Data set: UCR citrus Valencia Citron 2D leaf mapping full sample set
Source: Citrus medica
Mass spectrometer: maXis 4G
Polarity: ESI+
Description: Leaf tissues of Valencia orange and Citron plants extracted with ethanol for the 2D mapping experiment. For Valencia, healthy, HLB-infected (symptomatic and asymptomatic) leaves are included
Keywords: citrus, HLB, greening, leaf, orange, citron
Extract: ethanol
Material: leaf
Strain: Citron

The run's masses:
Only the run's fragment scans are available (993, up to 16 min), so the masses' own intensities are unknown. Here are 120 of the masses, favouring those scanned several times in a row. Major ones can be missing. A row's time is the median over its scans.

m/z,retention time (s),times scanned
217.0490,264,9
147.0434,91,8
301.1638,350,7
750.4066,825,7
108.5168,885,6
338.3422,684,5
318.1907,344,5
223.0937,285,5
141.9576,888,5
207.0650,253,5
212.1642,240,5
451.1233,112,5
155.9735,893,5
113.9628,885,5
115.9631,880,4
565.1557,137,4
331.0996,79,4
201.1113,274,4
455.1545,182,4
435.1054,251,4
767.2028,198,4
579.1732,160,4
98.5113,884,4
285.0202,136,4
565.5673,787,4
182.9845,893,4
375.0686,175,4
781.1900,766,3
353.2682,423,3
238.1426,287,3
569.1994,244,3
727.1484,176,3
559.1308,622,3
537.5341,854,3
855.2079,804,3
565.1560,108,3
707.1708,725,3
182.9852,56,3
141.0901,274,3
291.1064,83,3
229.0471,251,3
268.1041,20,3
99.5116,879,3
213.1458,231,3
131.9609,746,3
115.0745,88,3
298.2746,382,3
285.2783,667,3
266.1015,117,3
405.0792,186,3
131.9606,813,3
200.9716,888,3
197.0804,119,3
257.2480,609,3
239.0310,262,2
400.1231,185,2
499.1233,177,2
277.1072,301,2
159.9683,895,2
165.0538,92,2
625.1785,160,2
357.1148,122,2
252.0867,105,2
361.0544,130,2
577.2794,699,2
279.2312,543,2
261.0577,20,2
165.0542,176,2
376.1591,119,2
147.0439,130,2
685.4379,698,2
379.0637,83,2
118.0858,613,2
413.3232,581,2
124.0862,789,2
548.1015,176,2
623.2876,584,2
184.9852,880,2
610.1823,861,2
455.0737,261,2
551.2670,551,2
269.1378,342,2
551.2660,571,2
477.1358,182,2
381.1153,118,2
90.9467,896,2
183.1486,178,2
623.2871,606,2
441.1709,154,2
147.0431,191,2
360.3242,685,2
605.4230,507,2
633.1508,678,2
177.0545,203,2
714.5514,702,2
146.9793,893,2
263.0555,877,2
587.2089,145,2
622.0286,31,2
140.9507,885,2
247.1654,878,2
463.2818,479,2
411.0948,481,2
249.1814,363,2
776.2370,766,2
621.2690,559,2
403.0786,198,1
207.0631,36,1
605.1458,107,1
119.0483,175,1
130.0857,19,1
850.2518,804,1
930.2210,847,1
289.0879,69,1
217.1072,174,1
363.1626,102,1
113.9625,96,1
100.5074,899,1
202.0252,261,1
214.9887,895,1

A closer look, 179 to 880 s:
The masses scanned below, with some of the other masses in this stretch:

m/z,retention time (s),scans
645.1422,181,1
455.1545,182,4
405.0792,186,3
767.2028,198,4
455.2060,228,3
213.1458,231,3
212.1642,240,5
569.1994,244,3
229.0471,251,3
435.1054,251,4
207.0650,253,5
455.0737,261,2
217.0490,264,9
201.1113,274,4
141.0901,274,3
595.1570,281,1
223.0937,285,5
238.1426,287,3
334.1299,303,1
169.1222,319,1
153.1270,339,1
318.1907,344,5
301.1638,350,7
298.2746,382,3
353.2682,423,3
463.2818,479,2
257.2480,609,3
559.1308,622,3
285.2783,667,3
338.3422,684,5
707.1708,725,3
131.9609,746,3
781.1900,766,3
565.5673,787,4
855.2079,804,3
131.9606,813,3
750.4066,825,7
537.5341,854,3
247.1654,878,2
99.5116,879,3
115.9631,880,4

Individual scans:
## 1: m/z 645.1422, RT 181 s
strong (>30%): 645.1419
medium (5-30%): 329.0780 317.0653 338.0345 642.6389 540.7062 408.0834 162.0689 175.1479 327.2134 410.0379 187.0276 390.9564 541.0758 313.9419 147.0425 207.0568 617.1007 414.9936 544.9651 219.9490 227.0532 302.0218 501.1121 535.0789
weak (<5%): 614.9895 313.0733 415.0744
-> Ion formula C28H30NaO16+; adduct and structure open. Estimated probability 0.96.
Peak formulas, by exact mass: 175.1479 C13H19+; 317.0653 C16H13O7+; 415.0744 C22H16NaO7+; 645.1419 C28H30NaO16+ (precursor)

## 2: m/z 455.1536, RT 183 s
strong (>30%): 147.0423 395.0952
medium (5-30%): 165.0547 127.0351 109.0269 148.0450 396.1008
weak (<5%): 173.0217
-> Likely formula C21H26O11 ([M+H]+, ion C21H27O11+). Estimated probability 0.95. Class: Cinnamic acids and derivatives.
Peak formulas, by exact mass: 109.0269 C6H5O2+; 147.0423 C9H7O2+; 165.0547 C9H9O3+; 395.0952 C18H19O10+ (C3H8O lost)

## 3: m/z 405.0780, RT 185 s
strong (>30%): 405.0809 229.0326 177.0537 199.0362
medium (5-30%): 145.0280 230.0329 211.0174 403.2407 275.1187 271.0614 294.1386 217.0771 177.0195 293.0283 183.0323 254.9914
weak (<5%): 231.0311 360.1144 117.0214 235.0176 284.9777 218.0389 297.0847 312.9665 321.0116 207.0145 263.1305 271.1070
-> Likely formula C17H18O10 ([M+Na]+, ion C17H18NaO10+). Estimated probability 0.94.
Possible structures for C17H18O10 [M+Na]+ (probability): COC(=O)C(O)C1OC(=O)C(O)C1OC(=O)C=Cc1ccc(O)c(OC)c1 (21%); COC(=O)C(CC(=O)O)C(OC(=O)C=Cc1ccc(O)c(OC)c1)C(=O)O (in silico) (9%); COC(=O)C(OC(=O)C=Cc1ccc(O)c(OC)c1)C(CC(=O)O)C(=O)O (in silico) (3%); not listed (67%)
Peak formulas, by exact mass: 145.0280 C9H5O2+; 177.0537 C10H9O3+; 199.0362 C10H8NaO3+; 207.0145 C6H7O8+ (C11H11NaO2 lost); 271.0614 C15H11O5+; 405.0809 C17H18NaO10+ (precursor)

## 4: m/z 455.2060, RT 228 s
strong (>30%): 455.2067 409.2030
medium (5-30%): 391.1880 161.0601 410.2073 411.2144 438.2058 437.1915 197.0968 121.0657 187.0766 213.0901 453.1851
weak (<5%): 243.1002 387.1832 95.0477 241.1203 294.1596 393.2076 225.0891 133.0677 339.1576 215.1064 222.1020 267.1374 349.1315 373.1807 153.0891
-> Best ion formula, uncertain: C26H31O7+. Estimated probability 0.88.
Peak formulas, by exact mass: 95.0477 C6H7O+; 121.0657 C8H9O+; 161.0601 C10H9O2+; 197.0968 C14H13O+; 213.0901 C14H13O2+; 215.1064 C14H15O2+; 225.0891 C15H13O2+; 241.1203 C16H17O2+; 243.1002 C15H15O3+; 267.1374 C18H19O2+ (C8H12O5 lost); 339.1576 C21H23O4+ (C5H8O3 lost); 373.1807 C25H25O3+; 391.1880 C25H27O4+ (CH2O2 + H2O lost); 393.2076 C25H29O4+ (CH2O3 lost); 409.2030 C25H29O5+ (CH2O2 lost); 411.2144 C25H31O5+ (CO2 lost); 437.1915 C26H29O6+ (H2O lost); 455.2067 C26H31O7+ (precursor)

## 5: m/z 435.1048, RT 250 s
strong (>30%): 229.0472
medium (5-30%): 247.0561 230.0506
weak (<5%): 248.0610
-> Ion formula C22H20NaO8+; adduct and structure open. Estimated probability 0.99.
Peak formulas, by exact mass: 247.0561 C11H12NaO5+ (C11H8O3 lost)

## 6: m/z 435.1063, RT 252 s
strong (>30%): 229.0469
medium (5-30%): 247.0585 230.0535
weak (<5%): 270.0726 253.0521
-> Ion formula C22H20NaO8+; adduct and structure open. Estimated probability 0.99.

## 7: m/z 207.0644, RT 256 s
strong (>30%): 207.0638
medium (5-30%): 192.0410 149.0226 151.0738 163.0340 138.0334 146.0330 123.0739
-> Likely formula C11H10O4 ([M+H]+, ion C11H11O4+). Estimated probability 0.98. Class: Coumarins and derivatives.
Possible structures for C11H10O4 [M+H]+ (probability): Citropten, COc1cc(OC)c2ccc(=O)oc2c1 (47%); 5-hydroxy-6-methoxy-3-methylisochromen-1-one, COc1ccc2c(=O)oc(C)cc2c1O (7%); 5,8-Dimethoxycoumarin, COc1ccc(OC)c2oc(=O)ccc12 (3%); not listed (43%)
Peak formulas, by exact mass: 149.0226 C8H5O3+ (C3H6O lost); 151.0738 C9H11O2+ (C2O2 lost); 207.0638 C11H11O4+ (precursor)

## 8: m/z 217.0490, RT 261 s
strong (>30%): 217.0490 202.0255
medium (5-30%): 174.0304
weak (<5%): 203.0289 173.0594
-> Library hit: Bergapten; C12H8O4; [M+H]+; COc1c2ccoc2cc2oc(=O)ccc12.
Peak formulas, by exact mass: 173.0594 C11H9O2+ (CO2 lost); 217.0490 C12H9O4+ (precursor)

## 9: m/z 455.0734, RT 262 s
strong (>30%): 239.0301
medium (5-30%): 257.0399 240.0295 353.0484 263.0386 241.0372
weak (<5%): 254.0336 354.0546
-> Elutes with scan 8, and together they fit one molecule, C12H8O4, as [M+H]+ there and [2M+Na]+ here. The ion is then C24H16NaO8+.
Peak formulas, by exact mass: 239.0301 C12H8NaO4+

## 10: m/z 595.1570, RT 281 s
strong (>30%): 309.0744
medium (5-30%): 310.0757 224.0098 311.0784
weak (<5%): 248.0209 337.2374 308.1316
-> Ion formula C32H28NaO10+; adduct and structure open. Estimated probability 0.97. Class: Coumarins and derivatives.

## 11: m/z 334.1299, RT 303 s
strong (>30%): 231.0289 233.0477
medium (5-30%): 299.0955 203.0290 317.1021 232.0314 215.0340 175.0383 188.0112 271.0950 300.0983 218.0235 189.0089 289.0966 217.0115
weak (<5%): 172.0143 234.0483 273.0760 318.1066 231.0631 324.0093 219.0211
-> Ion formula C17H20NO6+; adduct and structure open. Estimated probability 1.00.
Peak formulas, by exact mass: 175.0383 C10H7O3+ (C7H13NO3 lost); 215.0340 C12H7O4+ (C5H13NO2 lost); 231.0289 C12H7O5+ (C5H13NO lost); 271.0950 C16H15O4+ (CH5NO2 lost); 273.0760 C15H13O5+ (C2H7NO lost); 317.1021 C17H17O6+ (NH3 lost)

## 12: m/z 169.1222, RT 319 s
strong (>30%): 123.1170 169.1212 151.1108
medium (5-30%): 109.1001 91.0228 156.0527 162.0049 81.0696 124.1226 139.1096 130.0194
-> Likely formula C10H16O2 ([M+H]+, ion C10H17O2+). Estimated probability 0.96.
Possible structures for C10H16O2 [M+H]+ (probability): Geranic acid, CC(C)=CCCC(C)=CC(=O)O (37%); CC1COC(=O)C2C(C)CCC12 (11%); Chrysanthemic acid, CC(C)=CC1C(C(=O)O)C1(C)C (8%); 2-tert-butyl-4-methyl-2,3-dihydropyran-6-one, CC1=CC(=O)OC(C(C)(C)C)C1 (4%); 6,6-dimethyl-3-propan-2-ylideneoxan-2-one, CC(C)=C1CCC(C)(C)OC1=O (3%); not listed (37%)
Peak formulas, by exact mass: 81.0696 C6H9+ (C4H8O2 lost); 109.1001 C8H13+ (C2H4O2 lost); 123.1170 C9H15+ (CH2O2 lost); 151.1108 C10H15O+ (H2O lost); 169.1212 C10H17O2+ (precursor)

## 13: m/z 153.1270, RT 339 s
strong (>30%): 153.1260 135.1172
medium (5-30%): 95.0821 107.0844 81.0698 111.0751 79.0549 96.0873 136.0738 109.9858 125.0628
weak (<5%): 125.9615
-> Likely formula C10H16O ([M+H]+, ion C10H17O+). Estimated probability 0.95.
Possible structures for C10H16O [M+H]+ (probability): Pinocarveol, C=C1C(O)CC2CC1C2(C)C (29%); Perillyl alcohol, C=C(C)C1CC=C(CO)CC1 (10%); Verbenol, CC1=CC(O)C2CC1C2(C)C (8%); not listed (53%)
Peak formulas, by exact mass: 79.0549 C6H7+ (C4H10O lost); 81.0698 C6H9+ (C4H8O lost); 107.0844 C8H11+ (C2H6O lost); 135.1172 C10H15+ (H2O lost); 153.1260 C10H17O+ (precursor)

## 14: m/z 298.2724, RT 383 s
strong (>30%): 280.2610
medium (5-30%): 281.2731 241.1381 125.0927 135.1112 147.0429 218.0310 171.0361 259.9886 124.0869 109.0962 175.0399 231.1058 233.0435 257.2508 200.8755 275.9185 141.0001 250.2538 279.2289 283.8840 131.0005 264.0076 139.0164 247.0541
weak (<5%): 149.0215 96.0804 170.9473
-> Ion formula C18H36NO2+; adduct and structure open. Estimated probability 0.93.
Peak formulas, by exact mass: 96.0804 C6H10N+; 250.2538 C17H32N+ (CH4O2 lost); 280.2610 C18H34NO+ (H2O lost)

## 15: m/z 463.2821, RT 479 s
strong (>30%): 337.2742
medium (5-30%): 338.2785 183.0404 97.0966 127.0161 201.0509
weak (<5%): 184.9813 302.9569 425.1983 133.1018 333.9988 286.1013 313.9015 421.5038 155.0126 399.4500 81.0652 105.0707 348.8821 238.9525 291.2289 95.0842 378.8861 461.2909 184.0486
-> Likely formula C23H43O7P ([M+H]+, ion C23H44O7P+). Estimated probability 0.92. Class: Glycerophospholipids.
Possible structures for C23H43O7P [M+H]+ (probability): CCCCCC=CCC=CCCCCCCCC(=O)OCC(O)COP(=O)(O)OCC (50%); CCCCCC=CCC=CCCCCCCCC(=O)OCC(O)COP(=O)(OC)OC (in silico) (4%); CCCCCC=CCC=CCCCCCCCC(=O)OC(CO)COP(=O)(O)OCC (in silico) (3%); not listed (43%)
Peak formulas, by exact mass: 133.1018 C10H13+; 183.0404 C5H12O5P+; 201.0509 C5H14O6P+; 337.2742 C21H37O3+ (C2H7O4P lost)

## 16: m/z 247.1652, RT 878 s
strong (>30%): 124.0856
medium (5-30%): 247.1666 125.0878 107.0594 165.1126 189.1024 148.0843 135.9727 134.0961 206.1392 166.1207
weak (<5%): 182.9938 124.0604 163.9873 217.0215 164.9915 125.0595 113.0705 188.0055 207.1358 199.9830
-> Ion formula C12H19N6+; adduct and structure open. Estimated probability 0.92.
Peak formulas, by exact mass: 107.0594 C6H7N2+ (C6H12N4 lost); 124.0856 C6H10N3+ (C6H9N3 lost); 134.0961 C9H12N+ (C3H7N5 lost); 165.1126 C8H13N4+ (C4H6N2 lost); 206.1392 C10H16N5+ (C2H3N lost); 247.1666 C12H19N6+ (precursor)

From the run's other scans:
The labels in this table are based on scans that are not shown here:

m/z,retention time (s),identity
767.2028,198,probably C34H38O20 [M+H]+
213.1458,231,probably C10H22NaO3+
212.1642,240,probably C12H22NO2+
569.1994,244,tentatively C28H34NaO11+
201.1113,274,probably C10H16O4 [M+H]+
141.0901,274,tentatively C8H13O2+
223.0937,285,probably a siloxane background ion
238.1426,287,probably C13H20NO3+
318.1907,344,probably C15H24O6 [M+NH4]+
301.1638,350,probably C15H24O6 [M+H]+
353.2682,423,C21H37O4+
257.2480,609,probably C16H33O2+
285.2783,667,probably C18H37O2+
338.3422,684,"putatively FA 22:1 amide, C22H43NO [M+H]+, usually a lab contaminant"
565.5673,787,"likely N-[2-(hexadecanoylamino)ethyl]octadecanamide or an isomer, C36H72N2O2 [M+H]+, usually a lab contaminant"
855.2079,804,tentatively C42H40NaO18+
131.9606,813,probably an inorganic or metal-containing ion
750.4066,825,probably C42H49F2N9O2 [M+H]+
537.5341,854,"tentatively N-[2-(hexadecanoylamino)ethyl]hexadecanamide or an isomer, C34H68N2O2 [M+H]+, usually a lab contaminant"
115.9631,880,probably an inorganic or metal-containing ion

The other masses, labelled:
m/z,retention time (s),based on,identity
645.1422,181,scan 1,C28H30NaO16+
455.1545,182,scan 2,probably C21H26O11 [M+H]+
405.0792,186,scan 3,probably C17H18O10 [M+Na]+
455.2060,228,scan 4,tentatively C26H31O7+
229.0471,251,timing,probably [M+Na]+ of the molecule that gives 207.0650 (C11H10O4)
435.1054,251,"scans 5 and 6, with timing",probably [2M+Na]+ of the molecule that gives 207.0650 (C11H10O4)
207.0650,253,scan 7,probably C11H10O4 [M+H]+
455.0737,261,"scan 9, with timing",probably [2M+Na]+ of the molecule that gives 217.0490 (putatively Bergapten)
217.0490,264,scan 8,"putatively Bergapten, C12H8O4 [M+H]+"
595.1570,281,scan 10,C32H28NaO10+
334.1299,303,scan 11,C17H20NO6+
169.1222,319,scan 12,probably C10H16O2 [M+H]+
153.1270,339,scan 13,probably C10H16O [M+H]+
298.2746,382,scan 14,C18H36NO2+
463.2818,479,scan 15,probably C23H43O7P [M+H]+
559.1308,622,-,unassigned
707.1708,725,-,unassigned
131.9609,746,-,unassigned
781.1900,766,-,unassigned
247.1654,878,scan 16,C12H19N6+
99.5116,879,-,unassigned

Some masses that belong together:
- At 253 s, 3 masses probably come from one molecule, C11H10O4: 207.0650 [M+H]+, 229.0471 [M+Na]+ and 435.1054 [2M+Na]+.
- At 264 s, 2 masses probably come from one molecule, putatively Bergapten (C12H8O4): 217.0490 [M+H]+ and 455.0737 [2M+Na]+.